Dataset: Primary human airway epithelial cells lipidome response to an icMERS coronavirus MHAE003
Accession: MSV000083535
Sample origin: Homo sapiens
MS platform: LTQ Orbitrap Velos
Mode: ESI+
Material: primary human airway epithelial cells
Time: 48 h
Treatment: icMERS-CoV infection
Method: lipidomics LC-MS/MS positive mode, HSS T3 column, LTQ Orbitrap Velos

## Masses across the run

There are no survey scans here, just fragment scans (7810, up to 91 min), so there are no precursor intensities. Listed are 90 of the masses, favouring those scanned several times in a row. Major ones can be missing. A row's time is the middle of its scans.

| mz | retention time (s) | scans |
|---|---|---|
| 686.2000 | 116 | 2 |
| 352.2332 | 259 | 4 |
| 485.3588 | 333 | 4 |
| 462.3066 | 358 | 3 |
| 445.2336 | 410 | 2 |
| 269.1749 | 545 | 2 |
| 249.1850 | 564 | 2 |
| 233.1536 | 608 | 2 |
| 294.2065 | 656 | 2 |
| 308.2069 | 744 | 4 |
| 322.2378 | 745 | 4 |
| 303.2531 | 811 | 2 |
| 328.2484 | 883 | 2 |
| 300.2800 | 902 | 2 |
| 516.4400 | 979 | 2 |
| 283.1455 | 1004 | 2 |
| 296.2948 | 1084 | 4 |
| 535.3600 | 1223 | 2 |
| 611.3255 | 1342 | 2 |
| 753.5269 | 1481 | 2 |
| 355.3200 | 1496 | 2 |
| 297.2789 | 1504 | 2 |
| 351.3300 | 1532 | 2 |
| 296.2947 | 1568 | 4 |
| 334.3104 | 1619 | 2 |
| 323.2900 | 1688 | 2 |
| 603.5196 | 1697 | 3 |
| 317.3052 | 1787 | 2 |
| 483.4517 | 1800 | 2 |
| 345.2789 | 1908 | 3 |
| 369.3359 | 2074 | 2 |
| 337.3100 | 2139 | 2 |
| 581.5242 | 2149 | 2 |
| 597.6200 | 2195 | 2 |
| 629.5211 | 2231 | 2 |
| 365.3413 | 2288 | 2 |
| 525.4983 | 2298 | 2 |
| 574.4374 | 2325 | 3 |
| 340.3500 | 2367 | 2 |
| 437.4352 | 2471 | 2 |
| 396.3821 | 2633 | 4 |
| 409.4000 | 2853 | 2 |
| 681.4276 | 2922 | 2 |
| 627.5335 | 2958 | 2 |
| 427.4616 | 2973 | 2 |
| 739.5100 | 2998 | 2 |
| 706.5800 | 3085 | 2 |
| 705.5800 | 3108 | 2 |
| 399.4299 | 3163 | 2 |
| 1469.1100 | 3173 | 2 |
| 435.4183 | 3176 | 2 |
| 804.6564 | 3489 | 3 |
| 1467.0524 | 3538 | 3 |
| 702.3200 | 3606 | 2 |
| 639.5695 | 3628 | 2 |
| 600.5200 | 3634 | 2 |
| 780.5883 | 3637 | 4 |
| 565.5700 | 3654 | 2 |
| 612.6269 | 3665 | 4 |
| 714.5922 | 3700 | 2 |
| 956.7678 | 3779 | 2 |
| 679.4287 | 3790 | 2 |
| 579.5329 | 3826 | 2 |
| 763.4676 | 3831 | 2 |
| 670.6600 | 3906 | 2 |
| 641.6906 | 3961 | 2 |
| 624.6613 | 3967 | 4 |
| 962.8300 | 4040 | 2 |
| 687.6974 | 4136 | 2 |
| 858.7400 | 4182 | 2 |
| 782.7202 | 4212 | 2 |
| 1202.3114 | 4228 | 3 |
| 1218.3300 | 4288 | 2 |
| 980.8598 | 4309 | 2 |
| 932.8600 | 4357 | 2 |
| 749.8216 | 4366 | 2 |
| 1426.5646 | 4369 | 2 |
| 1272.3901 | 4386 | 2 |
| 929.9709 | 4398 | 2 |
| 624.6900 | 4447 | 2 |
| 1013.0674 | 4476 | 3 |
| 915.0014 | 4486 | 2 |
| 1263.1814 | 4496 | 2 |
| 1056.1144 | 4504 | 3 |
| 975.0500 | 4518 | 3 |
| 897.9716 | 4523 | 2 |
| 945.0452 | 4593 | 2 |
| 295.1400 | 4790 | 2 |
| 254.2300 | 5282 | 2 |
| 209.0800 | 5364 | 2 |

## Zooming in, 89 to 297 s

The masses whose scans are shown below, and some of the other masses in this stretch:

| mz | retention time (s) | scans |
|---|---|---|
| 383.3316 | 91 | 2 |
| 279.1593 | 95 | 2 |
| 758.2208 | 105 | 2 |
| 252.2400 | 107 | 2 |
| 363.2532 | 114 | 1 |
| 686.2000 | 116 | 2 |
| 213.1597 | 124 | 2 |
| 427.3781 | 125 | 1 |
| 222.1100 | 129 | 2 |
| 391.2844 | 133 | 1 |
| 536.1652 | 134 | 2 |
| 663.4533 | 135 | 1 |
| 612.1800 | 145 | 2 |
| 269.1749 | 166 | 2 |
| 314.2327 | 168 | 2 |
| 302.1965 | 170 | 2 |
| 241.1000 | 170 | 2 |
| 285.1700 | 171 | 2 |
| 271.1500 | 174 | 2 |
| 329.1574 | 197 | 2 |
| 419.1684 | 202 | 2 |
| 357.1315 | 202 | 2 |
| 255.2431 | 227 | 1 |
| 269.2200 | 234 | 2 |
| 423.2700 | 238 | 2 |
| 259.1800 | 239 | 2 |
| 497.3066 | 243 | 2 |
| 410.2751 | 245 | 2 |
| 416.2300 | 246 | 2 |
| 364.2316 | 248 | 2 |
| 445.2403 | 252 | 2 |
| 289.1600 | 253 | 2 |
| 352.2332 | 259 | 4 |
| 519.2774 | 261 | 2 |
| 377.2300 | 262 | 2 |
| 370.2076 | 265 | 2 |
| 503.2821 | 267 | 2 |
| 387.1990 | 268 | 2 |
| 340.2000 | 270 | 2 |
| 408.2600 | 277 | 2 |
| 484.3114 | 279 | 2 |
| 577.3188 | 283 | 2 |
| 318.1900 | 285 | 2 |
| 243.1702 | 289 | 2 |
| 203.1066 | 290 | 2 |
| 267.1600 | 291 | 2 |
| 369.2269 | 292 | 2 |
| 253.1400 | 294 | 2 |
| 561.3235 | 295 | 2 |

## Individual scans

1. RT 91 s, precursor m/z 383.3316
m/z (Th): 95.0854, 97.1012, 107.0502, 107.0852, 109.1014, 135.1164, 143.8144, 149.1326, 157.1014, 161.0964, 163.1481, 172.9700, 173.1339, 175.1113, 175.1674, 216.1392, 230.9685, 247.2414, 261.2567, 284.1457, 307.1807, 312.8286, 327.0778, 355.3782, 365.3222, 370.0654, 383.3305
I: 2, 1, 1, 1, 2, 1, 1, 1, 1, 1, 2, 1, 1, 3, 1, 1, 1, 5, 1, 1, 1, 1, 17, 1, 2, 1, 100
Precursor loses H2O to 365.3222. Low-mass fragments fit 163.1481 C12H19+, 157.1014 C12H13+, 149.1326 C11H17+, 135.1164 C10H15+, 109.1014 C8H13+, 107.0852 C8H11+, 97.1012 C7H13+, 95.0854 C7H11+.

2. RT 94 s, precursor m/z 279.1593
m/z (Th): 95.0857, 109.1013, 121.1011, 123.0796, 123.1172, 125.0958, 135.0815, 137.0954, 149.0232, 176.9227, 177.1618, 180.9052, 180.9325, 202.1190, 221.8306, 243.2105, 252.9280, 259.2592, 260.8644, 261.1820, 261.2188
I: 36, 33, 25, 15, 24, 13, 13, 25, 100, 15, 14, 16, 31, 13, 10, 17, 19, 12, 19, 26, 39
C16H23O4+; most likely C16H22O4 as [M+H]+. No structure assigned. Likely class: Benzene and substituted derivatives.
Candidates for C16H22O4 [M+H]+, with the chance of each: Dibutyl phthalate, CCCCOC(=O)c1ccccc1C(=O)OCCCC, p=13%; Octyl hydrogen phthalate, CCCCCCCCOC(=O)c1ccccc1C(=O)O, p=3%; not listed, p=84%
Assigned peaks: m/z 149.0232 C8H5O3+; m/z 137.0954 C9H13O+; m/z 135.0815 C9H11O+; m/z 125.0958 C8H13O+; m/z 123.1172 C9H15+; m/z 123.0796 C8H11O+; m/z 121.1011 C9H13+; m/z 109.1013 C8H13+; m/z 95.0857 C7H11+

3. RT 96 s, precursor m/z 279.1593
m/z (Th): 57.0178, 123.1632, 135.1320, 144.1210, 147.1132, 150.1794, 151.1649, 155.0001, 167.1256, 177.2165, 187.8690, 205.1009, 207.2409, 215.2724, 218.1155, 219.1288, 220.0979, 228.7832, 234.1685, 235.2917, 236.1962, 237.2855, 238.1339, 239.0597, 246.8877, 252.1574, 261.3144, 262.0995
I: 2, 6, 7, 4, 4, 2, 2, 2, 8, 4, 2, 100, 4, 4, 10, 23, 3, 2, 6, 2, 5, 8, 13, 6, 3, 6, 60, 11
The ion is C16H23O4+. This scan alone may not settle the call.

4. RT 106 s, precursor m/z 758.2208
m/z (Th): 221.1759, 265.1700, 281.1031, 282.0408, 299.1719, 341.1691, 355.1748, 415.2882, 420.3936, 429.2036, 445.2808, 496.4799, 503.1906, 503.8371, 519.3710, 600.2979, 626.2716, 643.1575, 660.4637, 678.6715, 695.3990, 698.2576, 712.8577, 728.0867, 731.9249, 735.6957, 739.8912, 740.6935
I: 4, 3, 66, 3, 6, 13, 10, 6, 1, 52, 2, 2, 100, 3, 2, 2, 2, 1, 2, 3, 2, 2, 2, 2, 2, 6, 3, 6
Likely siloxane background ion. This scan alone may not settle the call.

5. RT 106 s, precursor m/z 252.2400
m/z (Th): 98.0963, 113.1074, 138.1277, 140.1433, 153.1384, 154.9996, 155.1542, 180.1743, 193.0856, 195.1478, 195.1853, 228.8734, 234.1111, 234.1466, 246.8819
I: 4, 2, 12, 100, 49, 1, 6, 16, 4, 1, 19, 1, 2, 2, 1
C15H30N3+; most likely C15H29N3 as [M+H]+. No structure assigned.
Assigned peaks: m/z 195.1853 C12H23N2+ (C3H7N lost); m/z 180.1743 C12H22N+ (C3H8N2 lost); m/z 155.1542 C9H19N2+ (C6H11N lost); m/z 153.1384 C9H17N2+ (C6H13N lost); m/z 140.1433 C9H18N+; m/z 138.1277 C9H16N+; m/z 98.0963 C6H12N+

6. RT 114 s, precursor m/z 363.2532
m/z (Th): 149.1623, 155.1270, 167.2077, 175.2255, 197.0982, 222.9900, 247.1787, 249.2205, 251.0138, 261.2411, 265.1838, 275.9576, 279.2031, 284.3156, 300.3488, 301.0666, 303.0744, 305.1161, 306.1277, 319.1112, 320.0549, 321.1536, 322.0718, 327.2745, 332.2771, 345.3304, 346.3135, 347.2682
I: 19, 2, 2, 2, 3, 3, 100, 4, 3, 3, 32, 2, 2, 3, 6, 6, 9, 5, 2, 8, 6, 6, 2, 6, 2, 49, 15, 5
Ion formula probably C22H35O4+. This scan alone may not settle the call. Some main peaks are unassigned, so the spectrum may be mixed.

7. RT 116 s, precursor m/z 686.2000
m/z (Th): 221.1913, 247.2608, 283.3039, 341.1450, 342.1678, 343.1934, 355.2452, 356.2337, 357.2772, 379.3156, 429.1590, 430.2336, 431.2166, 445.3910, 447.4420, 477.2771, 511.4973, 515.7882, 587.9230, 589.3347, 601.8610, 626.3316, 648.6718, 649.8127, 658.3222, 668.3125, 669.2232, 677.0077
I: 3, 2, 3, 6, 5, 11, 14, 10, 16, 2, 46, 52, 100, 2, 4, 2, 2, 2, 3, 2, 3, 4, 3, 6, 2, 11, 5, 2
Likely siloxane background ion. This scan alone may not settle the call.

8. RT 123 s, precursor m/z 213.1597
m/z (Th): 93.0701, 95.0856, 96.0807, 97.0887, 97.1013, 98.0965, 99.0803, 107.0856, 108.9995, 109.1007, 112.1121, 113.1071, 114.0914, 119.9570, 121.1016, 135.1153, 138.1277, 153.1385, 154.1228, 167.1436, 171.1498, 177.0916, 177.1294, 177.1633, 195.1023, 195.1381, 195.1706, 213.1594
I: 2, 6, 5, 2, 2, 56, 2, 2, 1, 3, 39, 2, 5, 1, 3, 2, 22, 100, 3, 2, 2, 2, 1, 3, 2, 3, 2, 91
C11H21N2O2+; most likely C11H20N2O2 as [M+H]+. No structure assigned.
Assigned peaks: m/z 213.1594 C11H21N2O2+ precursor; m/z 153.1385 C9H17N2+ (C2H4O2 lost); m/z 138.1277 C9H16N+ (C2H5NO2 lost); m/z 114.0914 C6H12NO+ (C5H9NO lost); m/z 112.1121 C7H14N+; m/z 98.0965 C6H12N+; m/z 96.0807 C6H10N+; m/z 95.0856 C7H11+

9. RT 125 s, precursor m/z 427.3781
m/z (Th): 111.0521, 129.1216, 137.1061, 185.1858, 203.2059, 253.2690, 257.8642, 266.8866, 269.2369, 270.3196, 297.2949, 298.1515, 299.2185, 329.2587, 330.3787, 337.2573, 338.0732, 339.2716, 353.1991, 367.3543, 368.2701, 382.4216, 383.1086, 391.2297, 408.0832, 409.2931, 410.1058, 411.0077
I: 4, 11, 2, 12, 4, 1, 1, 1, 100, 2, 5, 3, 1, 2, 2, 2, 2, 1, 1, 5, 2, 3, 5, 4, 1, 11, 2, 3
Ion formula probably C26H51O4+. This scan alone may not settle the call. Some main peaks are unassigned, so the spectrum may be mixed.

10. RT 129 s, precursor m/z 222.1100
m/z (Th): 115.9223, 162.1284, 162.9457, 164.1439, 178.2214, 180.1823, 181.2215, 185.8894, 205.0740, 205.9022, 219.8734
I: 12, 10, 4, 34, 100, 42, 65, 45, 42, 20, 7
Ion formula probably C12H16NO3+. This scan alone may not settle the call. Some main peaks are unassigned, so the spectrum may be mixed.

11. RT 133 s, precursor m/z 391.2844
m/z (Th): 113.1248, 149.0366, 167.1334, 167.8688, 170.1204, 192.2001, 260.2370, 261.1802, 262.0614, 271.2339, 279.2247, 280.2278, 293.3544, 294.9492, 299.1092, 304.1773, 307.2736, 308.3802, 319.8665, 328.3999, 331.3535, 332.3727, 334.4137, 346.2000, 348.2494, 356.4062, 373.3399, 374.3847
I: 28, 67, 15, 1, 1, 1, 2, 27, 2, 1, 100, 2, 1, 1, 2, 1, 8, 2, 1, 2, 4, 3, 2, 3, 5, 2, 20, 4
Ion formula probably C24H39O4+. This scan alone may not settle the call. Some main peaks are unassigned, so the spectrum may be mixed.

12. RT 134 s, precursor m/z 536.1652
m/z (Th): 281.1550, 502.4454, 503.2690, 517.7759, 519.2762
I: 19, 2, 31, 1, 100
Likely siloxane background ion. This scan alone may not settle the call.

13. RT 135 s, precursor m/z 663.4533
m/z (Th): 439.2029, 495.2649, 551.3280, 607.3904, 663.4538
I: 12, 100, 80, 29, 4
Likely Tris(2,4-di-tert-butylphenyl)phosphate, CC(C)(C)c1ccc(OP(=O)(Oc2ccc(C(C)(C)C)cc2C(C)(C)C)Oc2ccc(C(C)(C)C)cc2C(C)(C)C)c(C(C)(C)C)c1 (C42H63O4P, [M+H]+). Likely class: Organic phosphoric acids and derivatives.
Candidates for C42H63O4P [M+H]+, with the chance of each: Tris(2,4-di-tert-butylphenyl)phosphate, CC(C)(C)c1ccc(OP(=O)(Oc2ccc(C(C)(C)C)cc2C(C)(C)C)Oc2ccc(C(C)(C)C)cc2C(C)(C)C)c(C(C)(C)C)c1, p=80%; tris(3,5-ditert-butylphenyl) phosphate, CC(C)(C)c1cc(OP(=O)(Oc2cc(C(C)(C)C)cc(C(C)(C)C)c2)Oc2cc(C(C)(C)C)cc(C(C)(C)C)c2)cc(C(C)(C)C)c1, p=4%; not listed, p=16%
Assigned peaks: m/z 663.4538 C42H64O4P+ precursor; m/z 607.3904 C38H56O4P+ (C4H8 lost); m/z 551.3280 C34H48O4P+; m/z 495.2649 C30H40O4P+; m/z 439.2029 C26H32O4P+

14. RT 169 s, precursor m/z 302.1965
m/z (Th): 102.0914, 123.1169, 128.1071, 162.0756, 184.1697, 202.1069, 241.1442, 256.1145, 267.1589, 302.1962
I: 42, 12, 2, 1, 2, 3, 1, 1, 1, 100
C15H28NO5+; most likely C15H27NO5 as [M+H]+. No structure assigned.
Candidates for C15H27NO5 [M+H]+, with the chance of each: CC1(C)CC(OC(=O)CCC(=O)O)CC(C)(C)N1CCO, p=59%; CC1(C)CC(O)CC(C)(C)N1CCOC(=O)CCC(=O)O, p=5%; CCON1C(C)(C)CC(OC(=O)CCC(=O)O)CC1(C)C, p=4%; CC(O)N1C(C)(C)CC(OC(=O)CCC(=O)O)CC1(C)C, p=3%; not listed, p=29%
Assigned peaks: m/z 302.1962 C15H28NO5+ precursor; m/z 202.1069 C9H16NO4+; m/z 128.1071 C7H14NO+; m/z 123.1169 C9H15+; m/z 102.0914 C5H12NO+

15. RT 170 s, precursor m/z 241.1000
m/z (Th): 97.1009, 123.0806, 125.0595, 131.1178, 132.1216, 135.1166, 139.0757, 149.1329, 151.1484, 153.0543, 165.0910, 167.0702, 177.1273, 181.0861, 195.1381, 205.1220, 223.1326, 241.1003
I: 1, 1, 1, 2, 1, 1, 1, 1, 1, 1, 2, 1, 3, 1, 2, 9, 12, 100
Low-mass fragments fit 149.1329 C11H17+, 135.1166 C10H15+, 97.1009 C7H13+.

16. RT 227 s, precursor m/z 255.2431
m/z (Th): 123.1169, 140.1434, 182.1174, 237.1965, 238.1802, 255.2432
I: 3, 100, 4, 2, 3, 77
The ion is C15H31N2O+.
Assigned peaks: m/z 255.2432 C15H31N2O+ precursor; m/z 140.1434 C9H18N+

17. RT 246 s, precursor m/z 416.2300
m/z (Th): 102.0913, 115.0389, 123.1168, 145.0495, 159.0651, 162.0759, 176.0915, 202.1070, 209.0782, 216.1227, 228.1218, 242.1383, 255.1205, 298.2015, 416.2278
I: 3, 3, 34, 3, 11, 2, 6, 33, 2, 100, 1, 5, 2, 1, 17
C20H34NO8+; most likely C20H33NO8 as [M+H]+. No structure assigned.
Candidates for C20H33NO8 [M+H]+, with the chance of each: COC(=O)CCC(=O)OCCN1C(C)(C)CC(OC(=O)CCC(=O)O)CC1(C)C (in silico), p=17%; not listed, p=83%
Assigned peaks: m/z 416.2278 C20H34NO8+ precursor; m/z 242.1383 C12H20NO4+; m/z 216.1227 C10H18NO4+; m/z 202.1070 C9H16NO4+; m/z 176.0915 C7H14NO4+; m/z 159.0651 C7H11O4+; m/z 123.1168 C9H15+

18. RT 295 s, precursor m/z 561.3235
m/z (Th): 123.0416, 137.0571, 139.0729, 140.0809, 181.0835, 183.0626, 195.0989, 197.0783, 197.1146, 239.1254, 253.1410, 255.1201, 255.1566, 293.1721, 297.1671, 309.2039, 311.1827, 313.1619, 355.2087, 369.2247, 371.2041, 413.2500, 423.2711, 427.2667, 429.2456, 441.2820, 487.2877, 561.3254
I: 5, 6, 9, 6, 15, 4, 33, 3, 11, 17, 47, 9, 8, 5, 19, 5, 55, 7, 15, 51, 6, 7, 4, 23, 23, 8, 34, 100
Ion formula probably C26H50NaO11+.
Assigned peaks: m/z 561.3254 C26H50NaO11+ precursor; m/z 429.2456 C20H38NaO8+; m/z 413.2500 C20H38NaO7+; m/z 371.2041 C17H32NaO7+; m/z 369.2247 C18H34NaO6+; m/z 355.2087 C17H32NaO6+; m/z 313.1619 C14H26NaO6+; m/z 311.1827 C15H28NaO5+; m/z 309.2039 C16H30NaO4+; m/z 297.1671 C14H26NaO5+; m/z 293.1721 C15H26NaO4+; m/z 255.1566 C12H24NaO4+; m/z 255.1201 C11H20NaO5+; m/z 253.1410 C12H22NaO4+; m/z 239.1254 C11H20NaO4+; m/z 197.1146 C9H18NaO3+; m/z 197.0783 C8H14NaO4+; m/z 195.0989 C9H16NaO3+; m/z 183.0626 C7H12NaO4+; m/z 181.0835 C8H14NaO3+; m/z 139.0729 C6H12NaO2+; m/z 137.0571 C6H10NaO2+; m/z 123.0416 C5H8NaO2+

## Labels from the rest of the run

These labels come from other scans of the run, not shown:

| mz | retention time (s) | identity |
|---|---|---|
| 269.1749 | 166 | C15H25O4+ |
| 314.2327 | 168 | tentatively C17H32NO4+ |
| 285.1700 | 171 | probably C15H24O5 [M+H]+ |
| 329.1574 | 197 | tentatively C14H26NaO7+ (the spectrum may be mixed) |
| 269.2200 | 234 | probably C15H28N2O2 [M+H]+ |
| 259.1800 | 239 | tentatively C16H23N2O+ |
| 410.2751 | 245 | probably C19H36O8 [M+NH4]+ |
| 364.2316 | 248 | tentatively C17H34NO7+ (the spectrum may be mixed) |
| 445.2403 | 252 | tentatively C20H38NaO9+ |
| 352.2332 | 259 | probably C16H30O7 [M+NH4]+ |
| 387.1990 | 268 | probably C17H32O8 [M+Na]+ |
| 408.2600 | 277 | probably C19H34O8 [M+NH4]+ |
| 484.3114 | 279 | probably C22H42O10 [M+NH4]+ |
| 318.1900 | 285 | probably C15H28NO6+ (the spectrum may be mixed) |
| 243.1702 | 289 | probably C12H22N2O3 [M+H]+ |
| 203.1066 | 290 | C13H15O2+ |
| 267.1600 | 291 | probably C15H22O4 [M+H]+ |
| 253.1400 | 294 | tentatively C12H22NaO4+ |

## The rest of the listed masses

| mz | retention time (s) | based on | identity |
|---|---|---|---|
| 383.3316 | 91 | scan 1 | no label |
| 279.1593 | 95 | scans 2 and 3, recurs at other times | probably C16H22O4 [M+H]+ (perhaps background, or a peak's tail) |
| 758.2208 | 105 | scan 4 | probably a siloxane background ion |
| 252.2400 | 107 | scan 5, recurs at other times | probably C15H29N3 [M+H]+ (perhaps background, or a peak's tail) |
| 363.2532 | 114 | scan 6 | tentatively C22H35O4+ (the spectrum may be mixed) |
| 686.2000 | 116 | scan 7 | probably a siloxane background ion |
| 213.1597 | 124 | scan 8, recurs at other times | probably C11H20N2O2 [M+H]+ (perhaps background, or a peak's tail) |
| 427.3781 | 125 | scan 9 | tentatively C26H51O4+ (the spectrum may be mixed) |
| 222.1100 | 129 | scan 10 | tentatively C12H16NO3+ (the spectrum may be mixed) |
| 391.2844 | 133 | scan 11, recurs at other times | tentatively C24H39O4+ (the spectrum may be mixed) (perhaps background, or a peak's tail) |
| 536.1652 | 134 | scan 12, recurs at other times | probably a siloxane background ion (perhaps background, or a peak's tail) |
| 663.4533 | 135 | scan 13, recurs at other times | likely Tris(2,4-di-tert-butylphenyl)phosphate, C42H63O4P [M+H]+, usually a lab contaminant (perhaps background, or a peak's tail) |
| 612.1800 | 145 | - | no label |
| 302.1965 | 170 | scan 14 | probably C15H27NO5 [M+H]+ |
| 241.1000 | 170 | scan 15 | no label |
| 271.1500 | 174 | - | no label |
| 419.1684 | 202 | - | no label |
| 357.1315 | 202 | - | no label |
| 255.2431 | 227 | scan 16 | C15H31N2O+ |
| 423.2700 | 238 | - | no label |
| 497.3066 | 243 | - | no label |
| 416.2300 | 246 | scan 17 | probably C20H33NO8 [M+H]+ |
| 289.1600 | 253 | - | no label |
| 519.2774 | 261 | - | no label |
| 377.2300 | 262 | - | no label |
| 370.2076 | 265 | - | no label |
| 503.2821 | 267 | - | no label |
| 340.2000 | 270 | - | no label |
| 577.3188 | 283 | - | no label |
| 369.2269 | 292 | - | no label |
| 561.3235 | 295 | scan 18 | tentatively C26H50NaO11+ |